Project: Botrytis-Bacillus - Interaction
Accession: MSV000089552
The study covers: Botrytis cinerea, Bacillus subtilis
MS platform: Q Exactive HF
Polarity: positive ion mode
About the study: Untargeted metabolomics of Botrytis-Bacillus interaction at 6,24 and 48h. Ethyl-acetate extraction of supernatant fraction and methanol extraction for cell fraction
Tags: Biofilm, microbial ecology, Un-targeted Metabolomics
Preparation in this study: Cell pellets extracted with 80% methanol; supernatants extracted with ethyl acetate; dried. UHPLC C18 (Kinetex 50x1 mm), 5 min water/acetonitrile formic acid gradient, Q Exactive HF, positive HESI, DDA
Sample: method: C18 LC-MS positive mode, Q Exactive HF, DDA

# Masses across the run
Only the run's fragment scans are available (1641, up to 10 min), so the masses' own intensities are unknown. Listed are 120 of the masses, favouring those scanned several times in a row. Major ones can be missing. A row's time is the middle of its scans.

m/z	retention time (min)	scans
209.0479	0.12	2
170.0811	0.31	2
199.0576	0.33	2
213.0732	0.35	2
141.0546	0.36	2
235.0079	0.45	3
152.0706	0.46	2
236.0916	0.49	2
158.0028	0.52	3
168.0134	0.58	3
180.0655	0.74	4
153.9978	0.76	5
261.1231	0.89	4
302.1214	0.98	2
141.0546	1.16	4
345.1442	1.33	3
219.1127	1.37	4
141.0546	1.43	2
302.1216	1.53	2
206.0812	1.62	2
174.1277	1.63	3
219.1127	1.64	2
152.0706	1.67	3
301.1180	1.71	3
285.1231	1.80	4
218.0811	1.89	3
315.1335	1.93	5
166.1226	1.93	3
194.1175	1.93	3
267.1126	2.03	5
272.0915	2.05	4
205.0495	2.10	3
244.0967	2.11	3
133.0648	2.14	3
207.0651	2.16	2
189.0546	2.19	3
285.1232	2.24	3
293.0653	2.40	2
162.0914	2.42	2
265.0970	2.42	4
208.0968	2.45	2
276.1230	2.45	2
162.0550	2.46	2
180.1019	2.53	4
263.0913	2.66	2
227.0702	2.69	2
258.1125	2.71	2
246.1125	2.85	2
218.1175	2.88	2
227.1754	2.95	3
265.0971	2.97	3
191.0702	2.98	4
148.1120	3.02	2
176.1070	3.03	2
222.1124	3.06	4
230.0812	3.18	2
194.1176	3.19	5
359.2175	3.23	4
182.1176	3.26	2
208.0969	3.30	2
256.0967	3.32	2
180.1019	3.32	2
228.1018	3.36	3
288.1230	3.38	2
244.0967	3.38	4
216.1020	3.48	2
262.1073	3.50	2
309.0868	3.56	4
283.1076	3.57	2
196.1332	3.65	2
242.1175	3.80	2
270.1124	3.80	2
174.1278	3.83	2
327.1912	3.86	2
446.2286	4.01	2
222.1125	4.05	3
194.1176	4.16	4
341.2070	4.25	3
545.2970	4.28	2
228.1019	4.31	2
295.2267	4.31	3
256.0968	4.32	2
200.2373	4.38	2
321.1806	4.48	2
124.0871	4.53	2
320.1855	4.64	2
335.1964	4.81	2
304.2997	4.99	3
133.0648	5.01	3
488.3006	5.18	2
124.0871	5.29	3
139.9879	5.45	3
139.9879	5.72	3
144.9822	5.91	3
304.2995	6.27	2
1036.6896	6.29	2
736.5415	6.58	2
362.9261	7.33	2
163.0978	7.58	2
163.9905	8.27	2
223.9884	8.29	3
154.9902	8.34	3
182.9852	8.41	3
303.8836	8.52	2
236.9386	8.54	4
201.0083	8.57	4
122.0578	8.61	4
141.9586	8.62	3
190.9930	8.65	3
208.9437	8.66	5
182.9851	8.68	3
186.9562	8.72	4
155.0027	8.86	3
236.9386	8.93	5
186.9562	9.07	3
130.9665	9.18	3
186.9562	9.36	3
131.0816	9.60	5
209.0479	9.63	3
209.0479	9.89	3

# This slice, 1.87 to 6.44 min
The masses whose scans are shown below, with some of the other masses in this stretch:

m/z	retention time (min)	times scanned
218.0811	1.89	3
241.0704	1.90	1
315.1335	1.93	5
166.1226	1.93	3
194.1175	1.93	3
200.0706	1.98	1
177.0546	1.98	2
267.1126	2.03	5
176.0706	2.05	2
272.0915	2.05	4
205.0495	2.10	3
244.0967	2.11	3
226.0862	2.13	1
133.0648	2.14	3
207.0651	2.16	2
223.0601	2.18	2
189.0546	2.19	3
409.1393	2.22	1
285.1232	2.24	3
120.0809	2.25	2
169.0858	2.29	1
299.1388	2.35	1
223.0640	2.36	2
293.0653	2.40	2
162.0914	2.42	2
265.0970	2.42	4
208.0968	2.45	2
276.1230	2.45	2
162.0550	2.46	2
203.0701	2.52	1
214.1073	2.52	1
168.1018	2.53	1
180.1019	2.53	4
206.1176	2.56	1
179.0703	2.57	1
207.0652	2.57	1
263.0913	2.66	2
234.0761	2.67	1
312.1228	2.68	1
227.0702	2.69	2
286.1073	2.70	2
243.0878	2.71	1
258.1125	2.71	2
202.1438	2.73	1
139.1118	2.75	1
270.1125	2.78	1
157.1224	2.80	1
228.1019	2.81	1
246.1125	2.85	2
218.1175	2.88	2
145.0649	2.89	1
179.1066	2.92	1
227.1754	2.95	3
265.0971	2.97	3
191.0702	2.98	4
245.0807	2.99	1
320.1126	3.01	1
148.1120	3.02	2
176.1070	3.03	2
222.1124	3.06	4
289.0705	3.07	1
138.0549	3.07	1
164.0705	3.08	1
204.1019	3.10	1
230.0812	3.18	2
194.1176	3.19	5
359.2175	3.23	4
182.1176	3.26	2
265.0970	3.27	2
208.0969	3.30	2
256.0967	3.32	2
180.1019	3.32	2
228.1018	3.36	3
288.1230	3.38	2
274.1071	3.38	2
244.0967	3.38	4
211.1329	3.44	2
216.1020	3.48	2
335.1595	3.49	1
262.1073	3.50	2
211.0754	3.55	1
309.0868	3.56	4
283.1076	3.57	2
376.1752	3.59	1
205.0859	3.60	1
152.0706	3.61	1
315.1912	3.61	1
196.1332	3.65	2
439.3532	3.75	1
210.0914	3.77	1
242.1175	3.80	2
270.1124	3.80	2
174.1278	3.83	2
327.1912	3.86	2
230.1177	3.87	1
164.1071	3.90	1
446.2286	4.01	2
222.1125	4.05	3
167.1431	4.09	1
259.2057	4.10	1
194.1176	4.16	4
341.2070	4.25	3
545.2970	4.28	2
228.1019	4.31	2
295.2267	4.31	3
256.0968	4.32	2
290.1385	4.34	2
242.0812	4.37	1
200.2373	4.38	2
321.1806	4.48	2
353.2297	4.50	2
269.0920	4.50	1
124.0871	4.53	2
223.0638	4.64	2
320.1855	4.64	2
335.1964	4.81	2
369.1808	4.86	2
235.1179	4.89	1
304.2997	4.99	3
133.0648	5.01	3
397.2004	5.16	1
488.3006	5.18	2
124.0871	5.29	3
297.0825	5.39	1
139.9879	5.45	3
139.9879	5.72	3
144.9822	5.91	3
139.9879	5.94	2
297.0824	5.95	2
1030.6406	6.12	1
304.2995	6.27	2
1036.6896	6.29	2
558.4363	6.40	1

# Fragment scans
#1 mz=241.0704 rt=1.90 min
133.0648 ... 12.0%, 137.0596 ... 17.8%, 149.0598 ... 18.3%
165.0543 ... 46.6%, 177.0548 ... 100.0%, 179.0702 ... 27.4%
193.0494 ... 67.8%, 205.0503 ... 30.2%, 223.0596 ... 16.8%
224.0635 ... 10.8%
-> Likely formula C11H12O6 ([M+H]+, ion C11H13O6+). (p = 0.94).
Peak formulas, by exact mass:
133.0648 C9H9O+ (loss of C2H4O5)
137.0596 C8H9O2+ (loss of C3H4O4)
149.0598 C9H9O2+ (loss of C2H4O4)
165.0543 C9H9O3+ (loss of C2H4O3)
177.0548 C10H9O3+ (loss of CH2O2 + H2O)
179.0702 C10H11O3+ (loss of CH2O3)
193.0494 C10H9O4+ (loss of CH4O2)
205.0503 C11H9O4+ (loss of 2 H2O)
223.0596 C11H11O5+ (loss of H2O)

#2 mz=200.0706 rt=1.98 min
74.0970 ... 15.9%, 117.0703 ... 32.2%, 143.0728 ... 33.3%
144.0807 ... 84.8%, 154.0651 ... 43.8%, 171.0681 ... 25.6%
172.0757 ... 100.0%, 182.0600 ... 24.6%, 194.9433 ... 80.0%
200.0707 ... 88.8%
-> The ion is C12H10NO2+. (p = 1.00).
Peak formulas, by exact mass:
117.0703 C9H9+ (loss of C3HNO2)
143.0728 C10H9N+•
144.0807 C10H10N+ (loss of C2O2)
154.0651 C11H8N+ (loss of CH2O2)
171.0681 C11H9NO+•
172.0757 C11H10NO+ (loss of CO)
182.0600 C12H8NO+ (loss of H2O)
200.0707 C12H10NO2+ precursor

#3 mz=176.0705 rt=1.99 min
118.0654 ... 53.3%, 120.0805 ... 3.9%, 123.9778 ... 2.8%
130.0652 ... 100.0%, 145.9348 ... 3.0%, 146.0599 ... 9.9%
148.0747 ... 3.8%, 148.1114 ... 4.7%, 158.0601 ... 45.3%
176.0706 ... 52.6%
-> The ion is C10H10NO2+. Possibly formed in the source. (p = 1.00).
Peak formulas, by exact mass:
118.0654 C8H8N+ (loss of C2H2O2)
130.0652 C9H8N+ (loss of CH2O2)
146.0599 C9H8NO+ (loss of CH2O)
158.0601 C10H8NO+ (loss of H2O)
176.0706 C10H10NO2+ precursor

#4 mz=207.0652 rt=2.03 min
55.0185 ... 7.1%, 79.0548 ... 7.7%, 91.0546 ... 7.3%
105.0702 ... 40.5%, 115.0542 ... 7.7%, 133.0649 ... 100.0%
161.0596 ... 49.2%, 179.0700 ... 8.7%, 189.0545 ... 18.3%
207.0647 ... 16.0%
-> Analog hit: Sinapyl alcohol | COc1cc(C=CCO)cc(OC)c1O | [M+H-H2O]+ | delta +13.9793 | +O -H2. Ion formula C11H11O4+. Likely change: CH2 oxidized to a carbonyl. The link is tentative.
Peak formulas, by exact mass:
55.0185 C3H3O+ (loss of C8H8O3)
79.0548 C6H7+ (loss of C5H4O4)
91.0546 C7H7+ (loss of C4H4O4)
105.0702 C8H9+ (loss of C3H2O4)
115.0542 C9H7+ (loss of C2H4O4)
133.0649 C9H9O+ (loss of C2H2O3)
161.0596 C10H9O2+ (loss of CH2O2)
179.0700 C10H11O3+ (loss of CO)
207.0647 C11H11O4+ precursor

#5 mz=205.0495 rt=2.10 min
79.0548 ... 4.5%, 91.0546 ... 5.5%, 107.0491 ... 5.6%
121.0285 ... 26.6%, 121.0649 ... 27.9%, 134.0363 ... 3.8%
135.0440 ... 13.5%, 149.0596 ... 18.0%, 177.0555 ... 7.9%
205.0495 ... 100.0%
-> The ion is C11H9O4+. (p = 1.00).
Peak formulas, by exact mass:
91.0546 C7H7+ (loss of C4H2O4)
107.0491 C7H7O+ (loss of C4H2O3)
121.0285 C7H5O2+ (loss of C4H4O2)
121.0649 C8H9O+ (loss of C3O3)
134.0363 C8H6O2+•
135.0440 C8H7O2+ (loss of C3H2O2)
149.0596 C9H9O2+ (loss of C2O2)
177.0555 C10H9O3+ (loss of CO)
205.0495 C11H9O4+ precursor

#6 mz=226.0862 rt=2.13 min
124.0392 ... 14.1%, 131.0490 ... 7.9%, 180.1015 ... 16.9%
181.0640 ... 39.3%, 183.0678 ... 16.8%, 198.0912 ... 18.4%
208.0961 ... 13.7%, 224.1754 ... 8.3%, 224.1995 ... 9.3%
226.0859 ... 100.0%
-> The ion is C14H12NO2+. Another ion of the same compound would help confirm this.

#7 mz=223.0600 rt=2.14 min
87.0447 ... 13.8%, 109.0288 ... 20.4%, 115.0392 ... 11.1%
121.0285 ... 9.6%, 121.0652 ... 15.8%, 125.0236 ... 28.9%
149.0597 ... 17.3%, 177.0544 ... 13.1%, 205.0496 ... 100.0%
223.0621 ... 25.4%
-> Likely formula C11H10O5 ([M+H]+, ion C11H11O5+). (p = 0.86).
Candidates for C11H10O5 [M+H]+, with the chance of each:
0.04 O=C(c1ccc(CO)o1)c1ccc(CO)o1 (in silico)
0.03 O=C1C=C(CO)C(=Cc2ccc(CO)o2)O1
0.03 CC1=C(O)C(=O)C(=Cc2ccc(CO)o2)O1
0.90 other
Peak formulas, by exact mass:
87.0447 C4H7O2+ (loss of C7H4O3)
109.0288 C6H5O2+ (loss of C5H6O3)
115.0392 C5H7O3+ (loss of C6H4O2)
121.0285 C7H5O2+ (loss of C4H6O3)
121.0652 C8H9O+ (loss of C3H2O4)
125.0236 C6H5O3+ (loss of C5H6O2)
149.0597 C9H9O2+ (loss of C2H2O3)
177.0544 C10H9O3+ (loss of CH2O2)
205.0496 C11H9O4+ (loss of H2O)
223.0621 C11H11O5+ precursor

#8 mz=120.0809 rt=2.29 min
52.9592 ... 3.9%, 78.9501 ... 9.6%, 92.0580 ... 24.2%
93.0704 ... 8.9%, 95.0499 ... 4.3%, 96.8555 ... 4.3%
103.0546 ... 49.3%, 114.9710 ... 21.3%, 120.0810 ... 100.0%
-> The ion is C8H10N+. This scan alone may not settle the call. (p = 0.98).
Peak formulas, by exact mass:
93.0704 C7H9+ (loss of HCN)
103.0546 C8H7+ (loss of NH3)
120.0810 C8H10N+ precursor

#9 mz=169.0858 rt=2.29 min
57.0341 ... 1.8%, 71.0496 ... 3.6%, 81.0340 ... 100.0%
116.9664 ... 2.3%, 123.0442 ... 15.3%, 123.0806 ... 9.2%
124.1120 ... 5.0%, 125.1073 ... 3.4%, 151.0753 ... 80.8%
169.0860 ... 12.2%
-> Likely formula C9H12O3 ([M+H]+, ion C9H13O3+). (p = 0.99).
Candidates for C9H12O3 [M+H]+, with the chance of each:
0.34 Furfuryl butyrate, CCCC(=O)OCc1ccco1
0.66 other
Peak formulas, by exact mass:
81.0340 C5H5O+ (loss of C4H8O2)
123.0442 C7H7O2+ (loss of C2H6O)
123.0806 C8H11O+ (loss of CH2O2)
151.0753 C9H11O2+ (loss of H2O)
169.0860 C9H13O3+ precursor

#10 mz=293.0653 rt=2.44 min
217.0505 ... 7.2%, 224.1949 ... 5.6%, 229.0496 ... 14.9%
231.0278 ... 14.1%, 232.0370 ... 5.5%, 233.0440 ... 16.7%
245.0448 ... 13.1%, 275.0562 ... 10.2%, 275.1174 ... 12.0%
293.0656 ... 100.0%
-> Likely formula C14H12O7 ([M+H]+, ion C14H13O7+). (p = 0.92).
Peak formulas, by exact mass:
217.0505 C12H9O4+ (loss of C2H4O3)
229.0496 C13H9O4+ (loss of CH2O2 + H2O)
232.0370 C12H8O5+•
233.0440 C12H9O5+ (loss of C2H4O2)
245.0448 C13H9O5+ (loss of CH4O2)
275.0562 C14H11O6+ (loss of H2O)
293.0656 C14H13O7+ precursor

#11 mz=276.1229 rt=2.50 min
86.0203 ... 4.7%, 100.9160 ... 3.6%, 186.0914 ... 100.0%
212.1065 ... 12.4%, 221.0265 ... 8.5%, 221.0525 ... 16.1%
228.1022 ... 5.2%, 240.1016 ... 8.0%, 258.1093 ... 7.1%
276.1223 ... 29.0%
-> The ion is C15H18NO4+. (p = 0.99).
Peak formulas, by exact mass:
186.0914 C12H12NO+ (loss of C3H6O3)
212.1065 C14H14NO+ (loss of CH2O2 + H2O)
228.1022 C14H14NO2+ (loss of CH4O2)
240.1016 C15H14NO2+ (loss of 2 H2O)
276.1223 C15H18NO4+ precursor

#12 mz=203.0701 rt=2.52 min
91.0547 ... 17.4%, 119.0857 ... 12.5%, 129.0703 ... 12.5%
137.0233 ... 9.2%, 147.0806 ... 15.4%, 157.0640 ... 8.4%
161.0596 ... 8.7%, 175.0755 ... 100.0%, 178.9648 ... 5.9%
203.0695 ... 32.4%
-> The ion is C12H11O3+. (p = 1.00).
Peak formulas, by exact mass:
91.0547 C7H7+ (loss of C5H4O3)
119.0857 C9H11+ (loss of C3O3)
129.0703 C10H9+ (loss of C2H2O3)
137.0233 C7H5O3+ (loss of C5H6)
147.0806 C10H11O+ (loss of C2O2)
161.0596 C10H9O2+ (loss of C2H2O)
175.0755 C11H11O2+ (loss of CO)
203.0695 C12H11O3+ precursor

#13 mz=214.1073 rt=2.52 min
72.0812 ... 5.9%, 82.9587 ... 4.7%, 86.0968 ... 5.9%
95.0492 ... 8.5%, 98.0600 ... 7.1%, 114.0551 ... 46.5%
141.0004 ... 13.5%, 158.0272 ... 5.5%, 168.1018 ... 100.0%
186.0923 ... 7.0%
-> The ion is C10H16NO4+. (p = 1.00).
Peak formulas, by exact mass:
72.0812 C4H10N+ (loss of C6H6O4)
86.0968 C5H12N+ (loss of C5H4O4)
95.0492 C6H7O+ (loss of C4H9NO3)
98.0600 C5H8NO+ (loss of C5H8O3)
114.0551 C5H8NO2+ (loss of C5H8O2)
168.1018 C9H14NO2+ (loss of CH2O2)

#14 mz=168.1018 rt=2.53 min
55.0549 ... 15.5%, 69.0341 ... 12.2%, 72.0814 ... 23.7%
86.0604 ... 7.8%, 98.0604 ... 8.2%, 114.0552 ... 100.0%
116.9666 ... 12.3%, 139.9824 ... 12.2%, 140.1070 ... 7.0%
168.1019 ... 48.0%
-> The ion is C9H14NO2+. (p = 0.99).
Candidates for C9H15NO3 [M+H-H2O]+, with the chance of each:
0.13 1-(2-hydroxybutyl)-3-methylpyrrolidine-2,5-dione, CCC(O)CN1C(=O)CC(C)C1=O
0.03 CC1CC(=O)N(C(C)(C)CO)C1=O
0.84 other
Peak formulas, by exact mass:
55.0549 C4H7+ (loss of C5H7NO2)
69.0341 C4H5O+ (loss of C5H9NO)
72.0814 C4H10N+ (loss of C5H4O2)
86.0604 C4H8NO+ (loss of C5H6O)
98.0604 C5H8NO+ (loss of C4H6O)
114.0552 C5H8NO2+ (loss of C4H6)
140.1070 C8H14NO+ (loss of CO)
168.1019 C9H14NO2+ precursor

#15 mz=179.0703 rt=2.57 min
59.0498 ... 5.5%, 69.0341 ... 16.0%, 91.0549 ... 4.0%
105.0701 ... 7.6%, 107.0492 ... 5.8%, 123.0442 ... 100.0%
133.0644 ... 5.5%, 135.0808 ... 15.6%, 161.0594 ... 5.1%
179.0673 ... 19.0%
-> The ion is C10H11O3+. (p = 1.00).
Peak formulas, by exact mass:
59.0498 C3H7O+ (loss of C7H4O2)
69.0341 C4H5O+ (loss of C6H6O2)
91.0549 C7H7+ (loss of C3H4O3)
105.0701 C8H9+ (loss of C2H2O3)
107.0492 C7H7O+ (loss of C3H4O2)
123.0442 C7H7O2+ (loss of C3H4O)
133.0644 C9H9O+ (loss of CH2O2)
135.0808 C9H11O+ (loss of CO2)
161.0594 C10H9O2+ (loss of H2O)

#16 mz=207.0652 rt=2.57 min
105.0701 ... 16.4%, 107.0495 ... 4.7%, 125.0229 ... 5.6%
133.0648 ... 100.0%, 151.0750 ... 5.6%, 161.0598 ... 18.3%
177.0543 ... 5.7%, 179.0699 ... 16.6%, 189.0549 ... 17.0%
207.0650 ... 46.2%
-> Likely formula C11H10O4 ([M+H]+, ion C11H11O4+). (p = 0.86).
Peak formulas, by exact mass:
105.0701 C8H9+ (loss of C3H2O4)
107.0495 C7H7O+ (loss of C4H4O3)
125.0229 C6H5O3+ (loss of C5H6O)
133.0648 C9H9O+ (loss of C2H2O3)
151.0750 C9H11O2+ (loss of C2O2)
161.0598 C10H9O2+ (loss of CH2O2)
177.0543 C10H9O3+ (loss of CH2O)
179.0699 C10H11O3+ (loss of CO)
189.0549 C11H9O3+ (loss of H2O)
207.0650 C11H11O4+ precursor

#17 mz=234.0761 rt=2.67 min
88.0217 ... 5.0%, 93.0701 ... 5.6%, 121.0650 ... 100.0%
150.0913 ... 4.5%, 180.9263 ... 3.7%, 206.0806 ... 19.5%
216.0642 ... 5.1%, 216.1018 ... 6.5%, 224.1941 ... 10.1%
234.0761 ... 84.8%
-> The ion is C12H12NO4+. (p = 0.99).
Peak formulas, by exact mass:
93.0701 C7H9+ (loss of C5H3NO4)
121.0650 C8H9O+ (loss of C4H3NO3)
150.0913 C9H12NO+ (loss of C3O3)
206.0806 C11H12NO3+ (loss of CO)
234.0761 C12H12NO4+ precursor

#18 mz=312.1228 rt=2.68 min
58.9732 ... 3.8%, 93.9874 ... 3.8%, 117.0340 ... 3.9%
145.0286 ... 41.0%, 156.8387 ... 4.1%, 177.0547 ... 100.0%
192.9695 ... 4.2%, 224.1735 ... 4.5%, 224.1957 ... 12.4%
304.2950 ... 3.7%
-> The ion is C18H18NO4+. (p = 1.00).
Peak formulas, by exact mass:
145.0286 C9H5O2+ (loss of C9H13NO2)
177.0547 C10H9O3+ (loss of C8H9NO)

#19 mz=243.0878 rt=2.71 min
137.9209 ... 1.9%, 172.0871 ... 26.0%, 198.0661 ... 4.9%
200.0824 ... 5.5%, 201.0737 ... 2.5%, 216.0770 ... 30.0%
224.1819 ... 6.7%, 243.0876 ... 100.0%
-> lumichrome, Cc1cc2nc3[nH]c(=O)[nH]c(=O)c3nc2cc1C; C12H10N4O2, [M+H]+. No standard was run. (p = 0.93). Likely class: Pteridines and derivatives.
Candidates for C12H10N4O2 [M+H]+, with the chance of each:
0.93 lumichrome, Cc1cc2nc3[nH]c(=O)[nH]c(=O)c3nc2cc1C
0.07 other
Peak formulas, by exact mass:
172.0871 C10H10N3+ (loss of C2HNO2)
198.0661 C11H8N3O+ (loss of CH3NO)
200.0824 C11H10N3O+ (loss of HNCO)
216.0770 C11H10N3O2+ (loss of HCN)
243.0876 C12H11N4O2+ precursor

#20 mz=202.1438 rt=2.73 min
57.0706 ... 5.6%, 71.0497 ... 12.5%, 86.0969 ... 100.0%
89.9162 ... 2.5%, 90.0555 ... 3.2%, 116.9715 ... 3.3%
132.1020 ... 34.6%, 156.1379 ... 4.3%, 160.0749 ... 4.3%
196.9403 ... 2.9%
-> Likely formula C10H19NO3 ([M+H]+, ion C10H20NO3+). (p = 0.99). Likely class: Carboxylic acids and derivatives.
Peak formulas, by exact mass:
57.0706 C4H9+ (loss of C6H11NO3)
71.0497 C4H7O+ (loss of C6H13NO2)
86.0969 C5H12N+ (loss of C5H8O3)
132.1020 C6H14NO2+ (loss of C4H6O)
156.1379 C9H18NO+ (loss of CH2O2)

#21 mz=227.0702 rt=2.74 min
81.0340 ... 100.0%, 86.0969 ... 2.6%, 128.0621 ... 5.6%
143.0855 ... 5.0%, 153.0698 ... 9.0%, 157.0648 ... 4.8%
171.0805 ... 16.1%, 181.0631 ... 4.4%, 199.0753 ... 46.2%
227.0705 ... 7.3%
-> The ion is C14H11O3+. (p = 1.00).
Peak formulas, by exact mass:
81.0340 C5H5O+ (loss of C9H6O2)
143.0855 C11H11+ (loss of C3O3)
153.0698 C12H9+ (loss of C2H2O3)
157.0648 C11H9O+ (loss of C3H2O2)
171.0805 C12H11O+ (loss of C2O2)
199.0753 C13H11O2+ (loss of CO)
227.0705 C14H11O3+ precursor

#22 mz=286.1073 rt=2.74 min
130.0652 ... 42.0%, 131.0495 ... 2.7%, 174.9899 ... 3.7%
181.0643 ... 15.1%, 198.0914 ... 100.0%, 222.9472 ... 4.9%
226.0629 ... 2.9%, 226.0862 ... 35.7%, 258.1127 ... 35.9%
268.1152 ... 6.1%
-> The ion is C16H16NO4+. (p = 1.00).
Peak formulas, by exact mass:
130.0652 C9H8N+ (loss of C7H8O4)
181.0643 C13H9O+ (loss of C3H7NO3)
198.0914 C13H12NO+ (loss of C3H4O3)
226.0862 C14H12NO2+ (loss of C2H4O2)
258.1127 C15H16NO3+ (loss of CO)

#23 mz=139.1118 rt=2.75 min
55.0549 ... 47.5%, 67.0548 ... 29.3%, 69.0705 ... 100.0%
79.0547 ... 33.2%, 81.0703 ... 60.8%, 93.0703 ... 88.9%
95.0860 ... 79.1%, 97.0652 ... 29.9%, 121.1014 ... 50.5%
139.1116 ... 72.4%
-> The ion is C9H15O+. (p = 1.00).
Peak formulas, by exact mass:
55.0549 C4H7+ (loss of C5H8O)
67.0548 C5H7+ (loss of C4H8O)
69.0705 C5H9+ (loss of C4H6O)
79.0547 C6H7+ (loss of C3H8O)
81.0703 C6H9+ (loss of C3H6O)
93.0703 C7H9+ (loss of C2H6O)
95.0860 C7H11+ (loss of C2H4O)
97.0652 C6H9O+ (loss of C3H6)
121.1014 C9H13+ (loss of H2O)
139.1116 C9H15O+ precursor

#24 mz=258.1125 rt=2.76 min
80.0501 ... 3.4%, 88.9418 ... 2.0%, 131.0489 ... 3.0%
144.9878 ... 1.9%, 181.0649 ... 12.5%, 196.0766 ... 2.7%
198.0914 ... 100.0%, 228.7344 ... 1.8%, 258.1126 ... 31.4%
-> The ion is C15H16NO3+. (p = 0.99).
Peak formulas, by exact mass:
181.0649 C13H9O+ (loss of C2H7NO2)
198.0914 C13H12NO+ (loss of C2H4O2)
258.1126 C15H16NO3+ precursor

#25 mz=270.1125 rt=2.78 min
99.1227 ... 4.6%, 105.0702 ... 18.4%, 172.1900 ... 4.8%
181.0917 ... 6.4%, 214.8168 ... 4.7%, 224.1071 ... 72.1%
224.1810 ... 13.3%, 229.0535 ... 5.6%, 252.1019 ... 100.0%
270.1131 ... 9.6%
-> Likely formula C16H15NO3 ([M+H]+, ion C16H16NO3+). (p = 0.96).
Peak formulas, by exact mass:
105.0702 C8H9+ (loss of C8H7NO3)
224.1071 C15H14NO+ (loss of CH2O2)
252.1019 C16H14NO2+ (loss of H2O)
270.1131 C16H16NO3+ precursor

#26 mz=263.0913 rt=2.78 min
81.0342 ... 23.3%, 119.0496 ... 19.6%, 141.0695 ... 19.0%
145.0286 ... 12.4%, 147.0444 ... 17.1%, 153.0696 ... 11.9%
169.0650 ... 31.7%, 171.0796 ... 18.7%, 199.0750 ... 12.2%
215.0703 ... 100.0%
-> Likely formula C14H14O5 ([M+H]+, ion C14H15O5+). (p = 0.92).
Peak formulas, by exact mass:
81.0342 C5H5O+ (loss of C9H10O4)
119.0496 C8H7O+ (loss of C6H8O4)
141.0695 C11H9+ (loss of C3H6O5)
145.0286 C9H5O2+ (loss of C5H10O3)
147.0444 C9H7O2+ (loss of C5H8O3)
153.0696 C12H9+ (loss of C2H6O5)
169.0650 C12H9O+ (loss of C2H6O4)
199.0750 C13H11O2+ (loss of CH2O2 + H2O)
215.0703 C13H11O3+ (loss of CH4O2)

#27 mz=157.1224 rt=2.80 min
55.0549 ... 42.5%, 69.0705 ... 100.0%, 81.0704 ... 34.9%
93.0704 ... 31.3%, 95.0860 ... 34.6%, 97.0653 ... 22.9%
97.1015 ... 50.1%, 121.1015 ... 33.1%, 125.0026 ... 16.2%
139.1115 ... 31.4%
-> Tentatively Delta-nonalactone, CCCCC1CCCC(=O)O1 or a related isomer (C9H16O2, [M+H]+). (p = 0.50). Likely class: Lactones.
Candidates for C9H16O2 [M+H]+, with the chance of each:
0.28 Delta-nonalactone, CCCCC1CCCC(=O)O1
0.14 -Nonanolactone, CCCCCC1CCC(=O)O1
0.05 3-Methyl-4-octanolide, CCCCC1OC(=O)CC1C
0.03 4-Hydroxynonenal, CCCCCC(O)C=CC=O
0.50 other
Peak formulas, by exact mass:
55.0549 C4H7+ (loss of C5H10O2)
69.0705 C5H9+ (loss of C4H8O2)
81.0704 C6H9+ (loss of C3H8O2)
93.0704 C7H9+
95.0860 C7H11+ (loss of C2H6O2)
97.0653 C6H9O+ (loss of C3H8O)
97.1015 C7H13+ (loss of C2H4O2)
121.1015 C9H13+ (loss of 2 H2O)
139.1115 C9H15O+ (loss of H2O)

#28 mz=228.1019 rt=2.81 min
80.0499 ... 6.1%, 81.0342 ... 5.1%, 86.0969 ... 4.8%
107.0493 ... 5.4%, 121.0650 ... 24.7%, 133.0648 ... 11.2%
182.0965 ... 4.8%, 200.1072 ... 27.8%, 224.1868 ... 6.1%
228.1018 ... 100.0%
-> The ion is C14H14NO2+. (p = 0.99).
Peak formulas, by exact mass:
80.0499 C5H6N+ (loss of C9H8O2)
81.0342 C5H5O+ (loss of C9H9NO)
107.0493 C7H7O+ (loss of C7H7NO)
121.0650 C8H9O+ (loss of C6H5NO)
133.0648 C9H9O+ (loss of C5H5NO)
182.0965 C13H12N+ (loss of CH2O2)
200.1072 C13H14NO+ (loss of CO)
228.1018 C14H14NO2+ precursor

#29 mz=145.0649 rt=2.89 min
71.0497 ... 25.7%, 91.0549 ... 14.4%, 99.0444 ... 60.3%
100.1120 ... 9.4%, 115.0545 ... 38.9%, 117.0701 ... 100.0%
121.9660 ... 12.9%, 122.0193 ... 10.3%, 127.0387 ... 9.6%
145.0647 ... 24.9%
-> The ion is C10H9O+. (p = 1.00).
Peak formulas, by exact mass:
91.0549 C7H7+ (loss of C3H2O)
115.0545 C9H7+ (loss of CH2O)
117.0701 C9H9+ (loss of CO)
145.0647 C10H9O+ precursor

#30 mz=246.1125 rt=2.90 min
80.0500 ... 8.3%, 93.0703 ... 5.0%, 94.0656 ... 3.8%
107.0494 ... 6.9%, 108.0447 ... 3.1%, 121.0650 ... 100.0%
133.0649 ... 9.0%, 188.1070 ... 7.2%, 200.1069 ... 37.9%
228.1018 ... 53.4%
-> The ion is C14H16NO3+. (p = 1.00).
Peak formulas, by exact mass:
80.0500 C5H6N+ (loss of C9H10O3)
93.0703 C7H9+ (loss of C7H7NO3)
107.0494 C7H7O+ (loss of C7H9NO2)
121.0650 C8H9O+ (loss of C6H7NO2)
133.0649 C9H9O+ (loss of C5H7NO2)
188.1070 C12H14NO+ (loss of C2H2O2)
200.1069 C13H14NO+ (loss of CH2O2)
228.1018 C14H14NO2+ (loss of H2O)

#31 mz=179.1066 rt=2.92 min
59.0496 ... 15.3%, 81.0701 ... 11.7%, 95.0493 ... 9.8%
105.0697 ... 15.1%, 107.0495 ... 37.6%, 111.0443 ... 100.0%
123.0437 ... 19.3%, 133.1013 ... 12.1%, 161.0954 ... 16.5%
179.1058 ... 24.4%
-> The ion is C11H15O2+. (p = 1.00).
Peak formulas, by exact mass:
59.0496 C3H7O+ (loss of C8H8O)
81.0701 C6H9+ (loss of C5H6O2)
95.0493 C6H7O+ (loss of C5H8O)
105.0697 C8H9+ (loss of C3H6O2)
107.0495 C7H7O+ (loss of C4H8O)
111.0443 C6H7O2+ (loss of C5H8)
123.0437 C7H7O2+ (loss of C4H8)
133.1013 C10H13+ (loss of CH2O2)
161.0954 C11H13O+ (loss of H2O)
179.1058 C11H15O2+ precursor

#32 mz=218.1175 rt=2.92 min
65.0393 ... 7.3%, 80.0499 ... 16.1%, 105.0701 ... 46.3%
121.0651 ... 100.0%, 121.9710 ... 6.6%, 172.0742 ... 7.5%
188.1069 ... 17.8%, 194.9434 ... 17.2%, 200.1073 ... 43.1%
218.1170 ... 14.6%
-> Likely formula C13H15NO2 ([M+H]+, ion C13H16NO2+). (p = 0.87).
Candidates for C13H15NO2 [M+H]+, with the chance of each:
0.14 OCc1cccn1CCc1ccc(O)cc1 (in silico)
0.05 [4-[[3-(hydroxymethyl)pyrrol-1-yl]methyl]phenyl]methanol, OCc1ccc(Cn2ccc(CO)c2)cc1
0.81 other
Peak formulas, by exact mass:
65.0393 C5H5+ (loss of C8H11NO2)
80.0499 C5H6N+ (loss of C8H10O2)
105.0701 C8H9+ (loss of C5H7NO2)
121.0651 C8H9O+ (loss of C5H7NO)
188.1069 C12H14NO+ (loss of CH2O)
200.1073 C13H14NO+ (loss of H2O)
218.1170 C13H16NO2+ precursor

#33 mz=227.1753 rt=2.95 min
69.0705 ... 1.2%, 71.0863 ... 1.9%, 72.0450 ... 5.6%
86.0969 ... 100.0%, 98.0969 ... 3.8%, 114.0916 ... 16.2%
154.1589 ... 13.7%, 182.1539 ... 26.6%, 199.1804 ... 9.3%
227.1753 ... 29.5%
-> The ion is C12H23N2O2+. (p = 1.00). Likely class: Carboxylic acids and derivatives.
Peak formulas, by exact mass:
72.0450 C3H6NO+ (loss of C9H17NO)
86.0969 C5H12N+ (loss of C7H11NO2)
114.0916 C6H12NO+ (loss of C6H11NO)
154.1589 C10H20N+ (loss of C2H3NO2)
182.1539 C11H20NO+ (loss of CH3NO)
199.1804 C11H23N2O+ (loss of CO)
227.1753 C12H23N2O2+ precursor

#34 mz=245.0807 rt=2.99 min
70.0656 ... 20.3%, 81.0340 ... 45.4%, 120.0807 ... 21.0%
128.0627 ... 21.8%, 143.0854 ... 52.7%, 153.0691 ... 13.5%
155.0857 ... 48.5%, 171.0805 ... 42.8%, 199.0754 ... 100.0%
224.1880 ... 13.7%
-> Level 4: C14H12O4 | [M+H]+.
Peak formulas, by exact mass:
81.0340 C5H5O+ (loss of C9H8O3)
128.0627 C10H8+•
143.0854 C11H11+ (loss of C3H2O4)
155.0857 C12H11+ (loss of C2H2O4)
171.0805 C12H11O+ (loss of C2H2O3)
199.0754 C13H11O2+ (loss of CH2O2)

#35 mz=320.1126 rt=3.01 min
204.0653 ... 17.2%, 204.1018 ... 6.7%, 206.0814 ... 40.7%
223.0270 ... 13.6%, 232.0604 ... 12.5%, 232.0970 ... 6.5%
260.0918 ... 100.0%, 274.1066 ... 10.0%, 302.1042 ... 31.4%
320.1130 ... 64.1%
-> Likely formula C16H17NO6 ([M+H]+, ion C16H18NO6+). (p = 0.98).
Peak formulas, by exact mass:
204.0653 C11H10NO3+ (loss of C5H8O3)
204.1018 C12H14NO2+ (loss of C4H4O4)
206.0814 C11H12NO3+ (loss of C5H6O3)
232.0604 C12H10NO4+ (loss of C4H8O2)
232.0970 C13H14NO3+ (loss of C3H4O3)
260.0918 C14H14NO4+ (loss of C2H4O2)
320.1130 C16H18NO6+ precursor

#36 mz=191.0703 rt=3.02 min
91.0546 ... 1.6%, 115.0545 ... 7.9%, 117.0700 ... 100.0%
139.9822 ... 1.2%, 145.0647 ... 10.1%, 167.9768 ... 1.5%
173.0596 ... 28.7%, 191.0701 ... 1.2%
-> The ion is C11H11O3+. (p = 1.00).
Peak formulas, by exact mass:
115.0545 C9H7+ (loss of C2H4O3)
117.0700 C9H9+ (loss of C2H2O3)
145.0647 C10H9O+ (loss of CH2O2)
173.0596 C11H9O2+ (loss of H2O)
191.0701 C11H11O3+ precursor

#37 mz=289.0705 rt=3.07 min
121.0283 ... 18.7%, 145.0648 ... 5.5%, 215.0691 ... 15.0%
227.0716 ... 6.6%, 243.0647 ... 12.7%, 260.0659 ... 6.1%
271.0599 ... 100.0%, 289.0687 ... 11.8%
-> Likely formula C15H12O6 ([M+H]+, ion C15H13O6+). (p = 0.95).
Peak formulas, by exact mass:
121.0283 C7H5O2+ (loss of C8H8O4)
145.0648 C10H9O+ (loss of C5H4O5)
227.0716 C14H11O3+ (loss of CH2O3)
243.0647 C14H11O4+ (loss of CH2O2)
271.0599 C15H11O5+ (loss of H2O)
289.0687 C15H13O6+ precursor

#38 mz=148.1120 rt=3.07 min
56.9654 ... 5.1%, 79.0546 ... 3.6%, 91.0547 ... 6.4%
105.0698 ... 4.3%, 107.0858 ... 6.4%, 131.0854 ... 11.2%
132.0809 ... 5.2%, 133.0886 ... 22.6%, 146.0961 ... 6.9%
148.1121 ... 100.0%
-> The ion is C10H14N+. (p = 1.00).
Peak formulas, by exact mass:
79.0546 C6H7+ (loss of C4H7N)
91.0547 C7H7+ (loss of C3H7N)
105.0698 C8H9+ (loss of C2H5N)
107.0858 C8H11+ (loss of C2H3N)
131.0854 C10H11+ (loss of NH3)
132.0809 C9H10N+ (loss of CH4)
148.1121 C10H14N+ precursor

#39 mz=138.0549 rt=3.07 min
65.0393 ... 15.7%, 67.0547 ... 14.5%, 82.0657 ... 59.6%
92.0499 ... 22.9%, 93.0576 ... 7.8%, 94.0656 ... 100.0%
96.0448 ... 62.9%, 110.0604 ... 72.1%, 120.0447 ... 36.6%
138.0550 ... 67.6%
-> The ion is C7H8NO2+. (p = 0.99).
Peak formulas, by exact mass:
65.0393 C5H5+ (loss of C2H3NO2)
67.0547 C5H7+ (loss of C2HNO2)
82.0657 C5H8N+ (loss of C2O2)
92.0499 C6H6N+ (loss of CH2O2)
94.0656 C6H8N+ (loss of CO2)
96.0448 C5H6NO+ (loss of C2H2O)
110.0604 C6H8NO+ (loss of CO)
120.0447 C7H6NO+ (loss of H2O)
138.0550 C7H8NO2+ precursor

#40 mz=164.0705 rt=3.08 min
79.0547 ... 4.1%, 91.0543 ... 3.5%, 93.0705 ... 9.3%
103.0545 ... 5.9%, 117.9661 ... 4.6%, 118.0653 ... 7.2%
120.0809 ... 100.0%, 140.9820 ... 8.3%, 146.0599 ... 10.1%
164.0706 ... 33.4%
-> Likely formula C9H9NO2 ([M+H]+, ion C9H10NO2+). (p = 0.77).
Peak formulas, by exact mass:
79.0547 C6H7+ (loss of C3H3NO2)
93.0705 C7H9+ (loss of C2HNO2)
103.0545 C8H7+ (loss of CH3NO2)
118.0653 C8H8N+ (loss of CH2O2)
120.0809 C8H10N+ (loss of CO2)
146.0599 C9H8NO+ (loss of H2O)
164.0706 C9H10NO2+ precursor

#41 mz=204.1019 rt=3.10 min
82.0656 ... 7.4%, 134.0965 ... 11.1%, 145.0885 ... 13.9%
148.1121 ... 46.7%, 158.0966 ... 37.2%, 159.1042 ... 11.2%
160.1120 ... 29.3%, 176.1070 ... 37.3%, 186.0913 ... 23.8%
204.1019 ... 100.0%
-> The ion is C12H14NO2+. (p = 1.00).
Peak formulas, by exact mass:
82.0656 C5H8N+ (loss of C7H6O2)
134.0965 C9H12N+ (loss of C3H2O2)
145.0885 C10H11N+•
148.1121 C10H14N+ (loss of C2O2)
158.0966 C11H12N+ (loss of CH2O2)
159.1042 C11H13N+•
160.1120 C11H14N+ (loss of CO2)
176.1070 C11H14NO+ (loss of CO)
186.0913 C12H12NO+ (loss of H2O)
204.1019 C12H14NO2+ precursor

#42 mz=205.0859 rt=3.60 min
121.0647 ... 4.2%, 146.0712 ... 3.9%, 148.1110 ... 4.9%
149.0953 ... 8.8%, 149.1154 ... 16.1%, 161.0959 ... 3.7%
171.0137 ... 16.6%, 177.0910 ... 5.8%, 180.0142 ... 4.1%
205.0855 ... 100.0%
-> Best ion formula, uncertain: C12H13O3+. This scan alone may not settle the call.

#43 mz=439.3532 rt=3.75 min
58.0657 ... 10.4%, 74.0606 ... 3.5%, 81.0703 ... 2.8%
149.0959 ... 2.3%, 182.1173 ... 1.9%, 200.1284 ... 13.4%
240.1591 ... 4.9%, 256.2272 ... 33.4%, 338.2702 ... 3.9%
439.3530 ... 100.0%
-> Tentatively CC1(C)CC2(CC(C)(C)N1)OC1(CCCCCCCCCCC1)N(CC(O)CO)C2=O (C25H46N2O4, [M+H]+). (p = 0.62). Likely class: Azaspirodecane derivatives.
Candidates for C25H46N2O4 [M+H]+, with the chance of each:
0.62 CC1(C)CC2(CC(C)(C)N1)OC1(CCCCCCCCCCC1)N(CC(O)CO)C2=O
0.38 other
Peak formulas, by exact mass:
58.0657 C3H8N+
74.0606 C3H8NO+
81.0703 C6H9+
149.0959 C10H13O+
182.1173 C10H16NO2+
200.1284 C10H18NO3+
240.1591 C13H22NO3+ (loss of C12H25NO)
256.2272 C15H30NO2+ (loss of C10H17NO2)
338.2702 C20H36NO3+ (loss of C5H11NO)
439.3530 C25H47N2O4+ precursor

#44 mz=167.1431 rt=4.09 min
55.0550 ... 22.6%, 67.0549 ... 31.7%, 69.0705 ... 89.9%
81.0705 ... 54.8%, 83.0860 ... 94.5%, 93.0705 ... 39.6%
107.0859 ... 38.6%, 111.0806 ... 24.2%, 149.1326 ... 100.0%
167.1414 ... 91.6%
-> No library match. No formula scored well. Neutral losses: H2O to 149.1326, C4H8 to 111.0806. Low-mass fragments fit 149.1326 C11H17+, 111.0806 C7H11O+, 107.0859 C8H11+, 93.0705 C7H9+, 83.0860 C6H11+, 81.0705 C6H9+.

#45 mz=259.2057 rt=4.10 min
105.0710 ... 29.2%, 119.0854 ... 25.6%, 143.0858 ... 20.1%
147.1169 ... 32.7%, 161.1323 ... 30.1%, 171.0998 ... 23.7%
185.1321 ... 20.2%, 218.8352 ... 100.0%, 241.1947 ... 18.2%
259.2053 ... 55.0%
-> Best ion formula, uncertain: C18H27O+. (p = 0.85).
Candidates for C18H26O [M+H]+, with the chance of each:
0.21 CC12CCC3C4CCCC=C4CCC3C1CCC2=O
0.79 other
Peak formulas, by exact mass:
105.0710 C8H9+ (loss of C10H18O)
119.0854 C9H11+ (loss of C9H16O)
143.0858 C11H11+ (loss of C7H16O)
147.1169 C11H15+ (loss of C7H12O)
161.1323 C12H17+ (loss of C6H10O)
185.1321 C14H17+ (loss of C4H10O)
241.1947 C18H25+ (loss of H2O)
259.2053 C18H27O+ precursor

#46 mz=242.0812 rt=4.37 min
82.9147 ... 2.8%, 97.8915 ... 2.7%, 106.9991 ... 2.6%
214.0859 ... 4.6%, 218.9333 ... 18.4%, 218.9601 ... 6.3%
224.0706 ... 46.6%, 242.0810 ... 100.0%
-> Likely formula C14H11NO3 ([M+H]+, ion C14H12NO3+). (p = 0.85).
Candidates for C14H11NO3 [M+H]+, with the chance of each:
0.39 2-(2-hydroxyethyl)benzo[de]isoquinoline-1,3-dione, O=C1c2cccc3cccc(c23)C(=O)N1CCO
0.61 other
Peak formulas, by exact mass:
214.0859 C13H12NO2+ (loss of CO)
224.0706 C14H10NO2+ (loss of H2O)
242.0810 C14H12NO3+ precursor

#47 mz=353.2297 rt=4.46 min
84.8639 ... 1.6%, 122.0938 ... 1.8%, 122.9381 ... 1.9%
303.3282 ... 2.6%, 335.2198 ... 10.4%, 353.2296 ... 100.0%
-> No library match. Tentative formulas, best first: C18H34NaO5+ 0.27. Neutral losses: H2O to 335.2198.

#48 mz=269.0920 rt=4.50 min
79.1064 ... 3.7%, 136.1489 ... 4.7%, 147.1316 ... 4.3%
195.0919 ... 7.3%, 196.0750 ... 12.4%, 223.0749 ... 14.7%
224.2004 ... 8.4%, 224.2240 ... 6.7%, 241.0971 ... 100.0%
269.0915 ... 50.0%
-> Likely formula C15H12N2O3 ([M+H]+, ion C15H13N2O3+). This scan alone may not settle the call. (p = 0.73).
Peak formulas, by exact mass:
195.0919 C13H11N2+ (loss of C2H2O3)
241.0971 C14H13N2O2+ (loss of CO)
269.0915 C15H13N2O3+ precursor

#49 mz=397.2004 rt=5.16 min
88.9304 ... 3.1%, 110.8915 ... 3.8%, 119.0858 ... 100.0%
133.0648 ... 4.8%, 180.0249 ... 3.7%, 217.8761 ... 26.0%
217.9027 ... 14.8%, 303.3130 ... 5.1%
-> The ion is C24H29O5+. This scan alone may not settle the call. (p = 0.94).
Candidates for C24H30O6 [M+H-H2O]+, with the chance of each:
0.17 Dimethyldibenzylidene sorbitol, Cc1ccc(C2OC3COC(c4ccc(C)c(C)c4)OC3C(C(O)CO)O2)cc1C
0.06 Cc1ccc(C)c(C2OC3COC(c4cc(C)ccc4C)OC3C(C(O)CO)O2)c1
0.77 other
Peak formulas, by exact mass:
119.0858 C9H11+
133.0648 C9H9O+

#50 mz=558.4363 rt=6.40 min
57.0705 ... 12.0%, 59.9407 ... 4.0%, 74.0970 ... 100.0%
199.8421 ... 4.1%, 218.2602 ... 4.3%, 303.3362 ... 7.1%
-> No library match. Tentative formulas, best first: C31H60NO7+ 0.56. Under C31H60NO7+: assigned ions: 74.0970 C4H12N+, 57.0705 C4H9+.

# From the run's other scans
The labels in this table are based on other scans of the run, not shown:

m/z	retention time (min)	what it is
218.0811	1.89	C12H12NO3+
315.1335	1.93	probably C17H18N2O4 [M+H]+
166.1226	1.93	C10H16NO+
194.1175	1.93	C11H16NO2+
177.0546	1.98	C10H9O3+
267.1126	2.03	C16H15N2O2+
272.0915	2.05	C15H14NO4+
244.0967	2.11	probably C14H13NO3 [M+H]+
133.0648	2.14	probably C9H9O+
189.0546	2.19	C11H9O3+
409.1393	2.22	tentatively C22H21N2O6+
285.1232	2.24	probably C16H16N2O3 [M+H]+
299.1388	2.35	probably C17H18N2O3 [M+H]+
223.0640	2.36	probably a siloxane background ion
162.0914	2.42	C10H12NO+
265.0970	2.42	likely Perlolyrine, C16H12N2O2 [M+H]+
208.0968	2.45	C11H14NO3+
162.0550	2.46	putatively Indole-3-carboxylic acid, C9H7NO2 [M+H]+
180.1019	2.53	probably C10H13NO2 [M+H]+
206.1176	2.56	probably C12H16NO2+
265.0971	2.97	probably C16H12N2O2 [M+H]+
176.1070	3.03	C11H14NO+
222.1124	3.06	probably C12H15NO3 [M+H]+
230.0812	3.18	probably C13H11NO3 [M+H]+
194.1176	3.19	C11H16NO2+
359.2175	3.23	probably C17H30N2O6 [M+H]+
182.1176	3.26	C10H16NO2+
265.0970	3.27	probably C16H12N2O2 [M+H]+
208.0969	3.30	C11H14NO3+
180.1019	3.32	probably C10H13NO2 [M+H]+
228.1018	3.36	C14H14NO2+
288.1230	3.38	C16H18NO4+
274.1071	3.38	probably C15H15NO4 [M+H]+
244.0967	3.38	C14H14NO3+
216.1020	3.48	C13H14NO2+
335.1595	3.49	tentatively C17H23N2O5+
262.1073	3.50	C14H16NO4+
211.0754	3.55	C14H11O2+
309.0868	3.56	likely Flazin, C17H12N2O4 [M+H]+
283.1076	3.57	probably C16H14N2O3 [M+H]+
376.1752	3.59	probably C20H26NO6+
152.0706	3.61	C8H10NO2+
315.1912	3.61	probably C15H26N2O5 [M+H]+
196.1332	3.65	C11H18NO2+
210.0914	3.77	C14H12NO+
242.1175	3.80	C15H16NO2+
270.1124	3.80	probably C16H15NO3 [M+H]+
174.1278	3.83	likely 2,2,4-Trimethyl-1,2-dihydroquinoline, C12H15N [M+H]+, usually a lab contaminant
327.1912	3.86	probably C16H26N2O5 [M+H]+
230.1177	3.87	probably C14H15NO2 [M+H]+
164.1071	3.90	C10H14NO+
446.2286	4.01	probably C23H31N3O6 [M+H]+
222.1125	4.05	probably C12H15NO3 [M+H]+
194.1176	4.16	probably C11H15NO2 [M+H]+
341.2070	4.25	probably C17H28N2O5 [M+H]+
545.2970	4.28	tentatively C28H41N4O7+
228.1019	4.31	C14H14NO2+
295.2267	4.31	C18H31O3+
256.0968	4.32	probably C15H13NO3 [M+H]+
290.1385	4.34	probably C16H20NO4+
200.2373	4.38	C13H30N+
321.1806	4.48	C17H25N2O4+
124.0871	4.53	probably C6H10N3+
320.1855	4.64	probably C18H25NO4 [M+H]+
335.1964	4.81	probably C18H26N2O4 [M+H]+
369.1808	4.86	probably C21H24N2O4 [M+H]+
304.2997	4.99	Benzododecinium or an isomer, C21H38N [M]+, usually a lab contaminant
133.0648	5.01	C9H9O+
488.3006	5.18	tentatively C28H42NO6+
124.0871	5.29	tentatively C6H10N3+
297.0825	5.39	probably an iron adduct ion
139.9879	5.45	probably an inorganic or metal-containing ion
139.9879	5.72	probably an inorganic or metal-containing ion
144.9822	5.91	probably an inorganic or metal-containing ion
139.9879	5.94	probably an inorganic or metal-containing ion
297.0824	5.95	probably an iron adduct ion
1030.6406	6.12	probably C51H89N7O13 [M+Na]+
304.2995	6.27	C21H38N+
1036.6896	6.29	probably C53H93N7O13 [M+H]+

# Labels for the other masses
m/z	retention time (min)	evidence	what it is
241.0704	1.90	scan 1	probably C11H12O6 [M+H]+
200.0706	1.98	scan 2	C12H10NO2+
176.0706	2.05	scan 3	C10H10NO2+
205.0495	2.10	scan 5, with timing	probably [M+H-H2O]+ of the molecule that gives 223.0601 (C11H10O5)
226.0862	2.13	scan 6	probably C14H12NO2+
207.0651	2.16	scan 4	C11H11O4+
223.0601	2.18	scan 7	probably C11H10O5 [M+H]+
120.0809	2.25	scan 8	probably C8H10N+
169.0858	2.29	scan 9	probably C9H12O3 [M+H]+
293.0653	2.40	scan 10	probably C14H12O7 [M+H]+
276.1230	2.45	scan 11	C15H18NO4+
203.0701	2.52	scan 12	C12H11O3+
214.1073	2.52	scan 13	C10H16NO4+
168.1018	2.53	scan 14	C9H14NO2+
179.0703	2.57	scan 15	C10H11O3+
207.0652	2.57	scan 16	probably C11H10O4 [M+H]+
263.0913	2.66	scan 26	probably C14H14O5 [M+H]+
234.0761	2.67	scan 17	C12H12NO4+
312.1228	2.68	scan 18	C18H18NO4+
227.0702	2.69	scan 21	C14H11O3+
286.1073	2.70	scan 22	C16H16NO4+
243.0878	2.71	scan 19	lumichrome, C12H10N4O2 [M+H]+
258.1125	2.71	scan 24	C15H16NO3+
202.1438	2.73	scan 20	probably C10H19NO3 [M+H]+
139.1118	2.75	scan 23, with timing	probably [M+H-H2O]+ of the molecule that gives 157.1224 (tentatively Delta-nonalactone or an isomer)
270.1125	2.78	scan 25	probably C16H15NO3 [M+H]+
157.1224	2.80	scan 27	tentatively Delta-nonalactone or an isomer, C9H16O2 [M+H]+
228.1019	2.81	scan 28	C14H14NO2+
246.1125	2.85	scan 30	C14H16NO3+
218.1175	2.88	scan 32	probably C13H15NO2 [M+H]+
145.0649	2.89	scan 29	C10H9O+
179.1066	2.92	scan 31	C11H15O2+
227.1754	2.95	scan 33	C12H23N2O2+
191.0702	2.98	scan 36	C11H11O3+
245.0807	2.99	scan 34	probably C14H12O4 [M+H]+
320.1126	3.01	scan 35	probably C16H17NO6 [M+H]+
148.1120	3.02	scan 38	C10H14N+
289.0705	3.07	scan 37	probably C15H12O6 [M+H]+
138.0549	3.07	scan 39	C7H8NO2+
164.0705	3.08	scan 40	probably C9H9NO2 [M+H]+
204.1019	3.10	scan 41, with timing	probably [M+H-H2O]+ of the molecule that gives 222.1124 (C12H15NO3)
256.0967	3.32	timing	probably [M+H-H2O]+ of the molecule that gives 274.1071 (C15H15NO4)
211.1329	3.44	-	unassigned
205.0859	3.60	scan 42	tentatively C12H13O3+
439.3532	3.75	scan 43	tentatively CC1(C)CC2(CC(C)(C)N1)OC1(CCCCCCCCCCC1)N(CC(O)CO)C2=O, C25H46N2O4 [M+H]+, usually a lab contaminant
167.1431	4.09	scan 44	unassigned
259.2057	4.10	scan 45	tentatively C18H27O+
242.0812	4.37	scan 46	probably C14H11NO3 [M+H]+
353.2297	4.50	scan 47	unassigned
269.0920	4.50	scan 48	probably C15H12N2O3 [M+H]+
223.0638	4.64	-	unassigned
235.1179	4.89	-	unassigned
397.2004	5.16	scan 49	probably C24H29O5+
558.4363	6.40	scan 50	unassigned

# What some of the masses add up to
- At 2.18 min, 2 masses probably come from one molecule, C11H10O5: 223.0601 [M+H]+ and 205.0495 [M+H-H2O]+.
- At 2.80 min, 2 masses probably come from one molecule, tentatively Delta-nonalactone or an isomer (C9H16O2): 157.1224 [M+H]+ and 139.1118 [M+H-H2O]+.
- At 3.06 min, 2 masses probably come from one molecule, C12H15NO3: 222.1124 [M+H]+ and 204.1019 [M+H-H2O]+.
- At 3.38 min, 2 masses probably come from one molecule, C15H15NO4: 274.1071 [M+H]+ and 256.0967 [M+H-H2O]+.